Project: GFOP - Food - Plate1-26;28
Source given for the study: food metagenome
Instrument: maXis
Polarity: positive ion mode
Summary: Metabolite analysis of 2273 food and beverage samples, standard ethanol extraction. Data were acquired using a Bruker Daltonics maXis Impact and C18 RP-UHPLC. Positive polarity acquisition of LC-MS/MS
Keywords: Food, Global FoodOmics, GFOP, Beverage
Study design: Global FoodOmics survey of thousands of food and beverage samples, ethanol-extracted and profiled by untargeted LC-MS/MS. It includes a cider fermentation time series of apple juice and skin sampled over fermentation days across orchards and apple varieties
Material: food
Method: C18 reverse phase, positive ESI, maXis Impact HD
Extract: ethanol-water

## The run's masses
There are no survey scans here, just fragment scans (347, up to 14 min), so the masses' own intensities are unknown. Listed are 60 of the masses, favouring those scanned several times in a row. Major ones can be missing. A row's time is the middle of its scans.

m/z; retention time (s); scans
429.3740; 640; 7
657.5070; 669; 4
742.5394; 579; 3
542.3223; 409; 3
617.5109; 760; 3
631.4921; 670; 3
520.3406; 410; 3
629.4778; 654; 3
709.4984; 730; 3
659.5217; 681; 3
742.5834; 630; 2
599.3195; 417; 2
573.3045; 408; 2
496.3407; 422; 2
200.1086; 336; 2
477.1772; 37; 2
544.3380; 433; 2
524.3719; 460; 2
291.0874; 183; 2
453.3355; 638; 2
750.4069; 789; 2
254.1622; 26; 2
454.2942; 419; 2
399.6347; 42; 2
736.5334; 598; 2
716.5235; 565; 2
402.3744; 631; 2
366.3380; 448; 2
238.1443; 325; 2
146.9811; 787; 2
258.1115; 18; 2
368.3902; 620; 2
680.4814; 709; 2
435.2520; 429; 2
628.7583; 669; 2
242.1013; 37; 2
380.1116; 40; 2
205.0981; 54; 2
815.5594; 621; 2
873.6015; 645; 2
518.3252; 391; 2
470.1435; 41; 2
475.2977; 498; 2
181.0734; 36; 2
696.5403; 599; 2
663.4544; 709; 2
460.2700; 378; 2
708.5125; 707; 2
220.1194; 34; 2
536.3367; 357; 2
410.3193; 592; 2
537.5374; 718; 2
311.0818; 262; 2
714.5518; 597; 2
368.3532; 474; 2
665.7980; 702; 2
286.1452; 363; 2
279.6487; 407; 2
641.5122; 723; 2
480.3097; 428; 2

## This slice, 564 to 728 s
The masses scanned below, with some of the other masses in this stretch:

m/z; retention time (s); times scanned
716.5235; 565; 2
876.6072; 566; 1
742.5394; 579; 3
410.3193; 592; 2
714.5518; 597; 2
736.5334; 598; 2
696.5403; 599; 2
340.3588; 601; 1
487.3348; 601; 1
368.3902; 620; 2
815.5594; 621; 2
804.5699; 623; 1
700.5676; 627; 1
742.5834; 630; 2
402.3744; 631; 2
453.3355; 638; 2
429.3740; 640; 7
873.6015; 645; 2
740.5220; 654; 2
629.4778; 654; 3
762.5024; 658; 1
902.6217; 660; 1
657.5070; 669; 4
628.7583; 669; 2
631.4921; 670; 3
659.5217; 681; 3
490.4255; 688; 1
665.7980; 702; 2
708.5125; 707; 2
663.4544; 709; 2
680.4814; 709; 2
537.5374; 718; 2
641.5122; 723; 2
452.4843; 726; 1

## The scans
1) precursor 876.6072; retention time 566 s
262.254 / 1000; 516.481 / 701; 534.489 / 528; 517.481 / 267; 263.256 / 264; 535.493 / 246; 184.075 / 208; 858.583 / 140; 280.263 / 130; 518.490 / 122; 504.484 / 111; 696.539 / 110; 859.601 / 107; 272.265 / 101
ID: A weak lead: Hex2Cer 34:2;O3, C46H85NO14, [M+H]+.
Peaks: 534.489 C34H64NO3+; 516.481 C34H62NO2+; 504.484 C33H62NO2+; 262.254 C18H32N+

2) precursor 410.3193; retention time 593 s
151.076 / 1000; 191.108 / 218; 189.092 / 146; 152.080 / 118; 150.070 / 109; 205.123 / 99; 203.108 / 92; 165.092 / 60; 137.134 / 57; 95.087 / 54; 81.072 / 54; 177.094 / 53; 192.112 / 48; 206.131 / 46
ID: Precursor ion composition C28H42O2+; no structure assigned.
Peaks: 205.123 C13H17O2+; 203.108 C13H15O2+; 191.108 C12H15O2+; 189.092 C12H13O2+; 177.094 C11H13O2+; 165.092 C10H13O2+; 151.076 C9H11O2+; 137.134 C10H17+; 95.087 C7H11+; 81.072 C6H9+

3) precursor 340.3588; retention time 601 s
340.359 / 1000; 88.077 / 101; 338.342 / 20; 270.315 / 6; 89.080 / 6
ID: Ion C22H46NO+, likely [M+H]+ of C22H45NO; structure open.
Ranked candidates for C22H45NO [M+H]+: N-octadecylbutanamide, CCCCCCCCCCCCCCCCCCNC(=O)CCC 11%; 4-octadecylmorpholine, CCCCCCCCCCCCCCCCCCN1CCOCC1 6%; 2-methyl-N-octadecylpropanamide, CCCCCCCCCCCCCCCCCCNC(=O)C(C)C 3%; other 80%
Peaks: 340.359 precursor; 88.077 C4H10NO+

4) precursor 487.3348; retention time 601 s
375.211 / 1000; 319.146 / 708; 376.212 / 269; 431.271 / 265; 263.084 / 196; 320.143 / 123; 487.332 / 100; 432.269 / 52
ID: Ion C30H48O3P+, likely [M+H]+ of C30H47O3P; structure open. Class: Benzene and substituted derivatives.
Ranked candidates for C30H47O3P [M+H]+: CCP(=O)(Oc1ccc(C(C)(C)C)cc1C(C)(C)C)Oc1ccc(C(C)(C)C)cc1C(C)(C)C (in silico) 8%; bis(2,4-ditert-butyl-6-methylphenyl) hydrogen phosphite, Cc1cc(C(C)(C)C)cc(C(C)(C)C)c1OP(O)Oc1c(C)cc(C(C)(C)C)cc1C(C)(C)C 6%; bis(2,4-ditert-butylphenyl) ethyl phosphite, CCOP(Oc1ccc(C(C)(C)C)cc1C(C)(C)C)Oc1ccc(C(C)(C)C)cc1C(C)(C)C 4%; bis(2,6-ditert-butyl-4-methylphenyl) hydrogen phosphite, Cc1cc(C(C)(C)C)c(OP(O)Oc2c(C(C)(C)C)cc(C)cc2C(C)(C)C)c(C(C)(C)C)c1 4%; other 78%
Peaks: 487.332 precursor; 431.271 C26H40O3P+ (loss of C4H8); 375.211 C22H32O3P+; 319.146 C18H24O3P+; 263.084 C14H16O3P+

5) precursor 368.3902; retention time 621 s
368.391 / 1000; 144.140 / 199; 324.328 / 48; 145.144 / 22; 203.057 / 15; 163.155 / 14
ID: Composition C24H50NO+; not identified further.
Peaks: 368.391 precursor; 324.328 C21H42NO+ (loss of C3H8); 144.140 C8H18NO+

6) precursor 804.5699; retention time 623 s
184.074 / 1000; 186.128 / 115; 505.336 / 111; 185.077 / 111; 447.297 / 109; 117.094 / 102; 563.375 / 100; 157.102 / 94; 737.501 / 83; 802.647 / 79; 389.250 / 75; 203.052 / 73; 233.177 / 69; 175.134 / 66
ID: Ion formula probably C43H83NO10P+. A better scan would help confirm this.
Peaks: 563.375 C29H56O8P+; 505.336 C26H50O7P+; 233.177 C12H25O4+; 186.128 C13H16N+; 184.074 C5H15NO4P+; 175.134 C9H19O3+; 157.102 C12H13+

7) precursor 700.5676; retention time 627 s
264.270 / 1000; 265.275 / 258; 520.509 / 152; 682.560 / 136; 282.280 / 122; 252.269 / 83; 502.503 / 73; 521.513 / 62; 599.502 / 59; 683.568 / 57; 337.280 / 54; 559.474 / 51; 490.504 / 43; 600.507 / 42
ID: Tentative: HexCer 18:1;O2/16:0 (C40H77NO8, [M+H]+). (hexosylceramide).
Peaks: 520.509 C34H66NO2+; 502.503 C34H64NO+; 490.504 C33H64NO+; 282.280 C18H36NO+; 264.270 C18H34N+; 252.269 C17H34N+

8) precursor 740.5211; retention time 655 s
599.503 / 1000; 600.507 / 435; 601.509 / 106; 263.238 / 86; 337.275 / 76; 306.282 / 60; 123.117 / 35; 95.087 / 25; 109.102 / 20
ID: [M+H]+ of PE 36:4, C41H74NO8P (rule-based lipid annotation). Only the total of carbons and double bonds is known.
Peaks: 337.275 C21H37O3+; 306.282 C20H36NO+; 263.238 C18H31O+

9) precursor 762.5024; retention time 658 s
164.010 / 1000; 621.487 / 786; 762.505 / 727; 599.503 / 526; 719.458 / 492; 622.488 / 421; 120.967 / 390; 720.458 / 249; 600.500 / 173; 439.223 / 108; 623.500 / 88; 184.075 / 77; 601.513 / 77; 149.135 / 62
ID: Appears at about the same time as scan 8, and together they fit one molecule, C41H74NO8P, as [M+H]+ there and [M+Na]+ here. That would make the ion C41H74NNaO8P+.
Peaks: 762.505 precursor; 720.458 C38H68NNaO8P+ (loss of C3H6); 621.487 C39H66NaO4+; 439.223 C21H37NaO6P+; 164.010 C2H8NNaO4P+; 149.135 C11H17+

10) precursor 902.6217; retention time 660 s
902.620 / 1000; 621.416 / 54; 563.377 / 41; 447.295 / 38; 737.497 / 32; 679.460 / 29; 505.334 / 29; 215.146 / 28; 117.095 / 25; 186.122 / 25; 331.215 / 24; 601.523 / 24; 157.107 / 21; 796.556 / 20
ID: Ion formula probably C48H89NO12P+. A better scan would help confirm this.
Peaks: 902.620 precursor; 737.497 C38H74O11P+; 679.460 C35H68O10P+; 621.416 C32H62O9P+; 601.523 C39H69O4+; 563.377 C29H56O8P+; 505.334 C26H50O7P+; 331.215 C17H31O6+; 215.146 C15H19O+

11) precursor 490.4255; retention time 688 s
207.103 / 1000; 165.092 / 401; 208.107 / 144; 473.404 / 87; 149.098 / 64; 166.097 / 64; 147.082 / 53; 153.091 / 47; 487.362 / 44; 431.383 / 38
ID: [M+NH4]+ of C31H52O3. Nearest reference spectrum alpha-TOCHOPHERYL ACETATE, CC(=O)Oc1c(C)c(C)c2c(c1C)CCC(C)(CCCC(C)CCCC(C)CCCC(C)C)O2; the fit is partial, so an isomer is as likely. The spectrum does not place double bonds or branches.
Peaks: 207.103 C12H15O3+; 165.092 C10H13O2+; 153.091 C9H13O2+; 149.098 C10H13O+; 147.082 C10H11O+

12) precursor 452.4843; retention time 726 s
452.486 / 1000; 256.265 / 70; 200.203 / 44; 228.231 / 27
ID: Composition C30H62NO+; not identified further.
Ranked candidates for C30H61NO [M+H]+: N-tetradecylhexadecanamide, CCCCCCCCCCCCCCCC(=O)NCCCCCCCCCCCCCC 33%; N-octadecyldodecanamide, CCCCCCCCCCCCCCCCCCNC(=O)CCCCCCCCCCC 10%; 2-decyl-3-methylnonadecanamide, CCCCCCCCCCCCCCCCC(C)C(CCCCCCCCCC)C(N)=O 9%; N-hexadecyltetradecanamide, CCCCCCCCCCCCCCCCNC(=O)CCCCCCCCCCCCC 6%; other 42%
Peaks: 452.486 precursor; 256.265 C16H34NO+; 200.203 C12H26NO+

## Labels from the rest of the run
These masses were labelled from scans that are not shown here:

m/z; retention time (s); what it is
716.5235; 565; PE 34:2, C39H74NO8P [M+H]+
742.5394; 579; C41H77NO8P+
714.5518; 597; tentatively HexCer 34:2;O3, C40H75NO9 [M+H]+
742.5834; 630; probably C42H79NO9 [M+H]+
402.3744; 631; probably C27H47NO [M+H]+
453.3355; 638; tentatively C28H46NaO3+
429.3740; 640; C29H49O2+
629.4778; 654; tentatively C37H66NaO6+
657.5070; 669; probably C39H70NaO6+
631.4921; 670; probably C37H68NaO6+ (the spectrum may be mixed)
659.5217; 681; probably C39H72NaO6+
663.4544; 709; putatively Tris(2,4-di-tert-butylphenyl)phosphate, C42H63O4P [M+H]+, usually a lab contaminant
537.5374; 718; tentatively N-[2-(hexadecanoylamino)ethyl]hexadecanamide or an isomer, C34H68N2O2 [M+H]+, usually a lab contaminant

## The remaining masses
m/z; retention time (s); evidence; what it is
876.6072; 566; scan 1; tentatively Hex2Cer 34:2;O3, C46H85NO14 [M+H]+
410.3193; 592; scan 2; C28H42O2+
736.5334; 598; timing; probably [M+Na]+ of the molecule that gives 714.5518 (tentatively HexCer 34:2;O3)
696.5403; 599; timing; probably [M+H-H2O]+ of the molecule that gives 714.5518 (tentatively HexCer 34:2;O3)
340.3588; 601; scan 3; probably C22H45NO [M+H]+
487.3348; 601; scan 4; probably C30H47O3P [M+H]+
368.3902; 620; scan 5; C24H50NO+
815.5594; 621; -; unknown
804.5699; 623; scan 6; tentatively C43H83NO10P+
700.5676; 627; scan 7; tentatively HexCer 18:1;O2/16:0 or an isomer, C40H77NO8 [M+H]+
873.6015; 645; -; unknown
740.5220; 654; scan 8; PE 36:4, C41H74NO8P [M+H]+
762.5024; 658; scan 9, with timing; probably [M+Na]+ of the molecule that gives 740.5220 (PE 36:4)
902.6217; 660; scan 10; tentatively C48H89NO12P+
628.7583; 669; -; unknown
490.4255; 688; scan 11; tentatively alpha-TOCHOPHERYL ACETATE or an isomer, C31H52O3 [M+NH4]+
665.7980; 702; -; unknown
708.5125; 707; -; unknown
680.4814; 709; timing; probably [M+NH4]+ of the molecule that gives 663.4544 (putatively Tris(2,4-di-tert-butylphenyl)phosphate), usually a lab contaminant
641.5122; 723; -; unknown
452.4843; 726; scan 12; C30H62NO+

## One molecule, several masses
- At 597 s, 3 masses probably come from one molecule, tentatively HexCer 34:2;O3 (C40H75NO9): 714.5518 [M+H]+, 736.5334 [M+Na]+ and 696.5403 [M+H-H2O]+.
- At 654 s, 2 masses probably come from one molecule, PE 36:4 (C41H74NO8P): 740.5220 [M+H]+ and 762.5024 [M+Na]+.
- At 709 s, 2 masses probably come from one molecule, putatively Tris(2,4-di-tert-butylphenyl)phosphate (C42H63O4P), usually a lab contaminant: 663.4544 [M+H]+ and 680.4814 [M+NH4]+.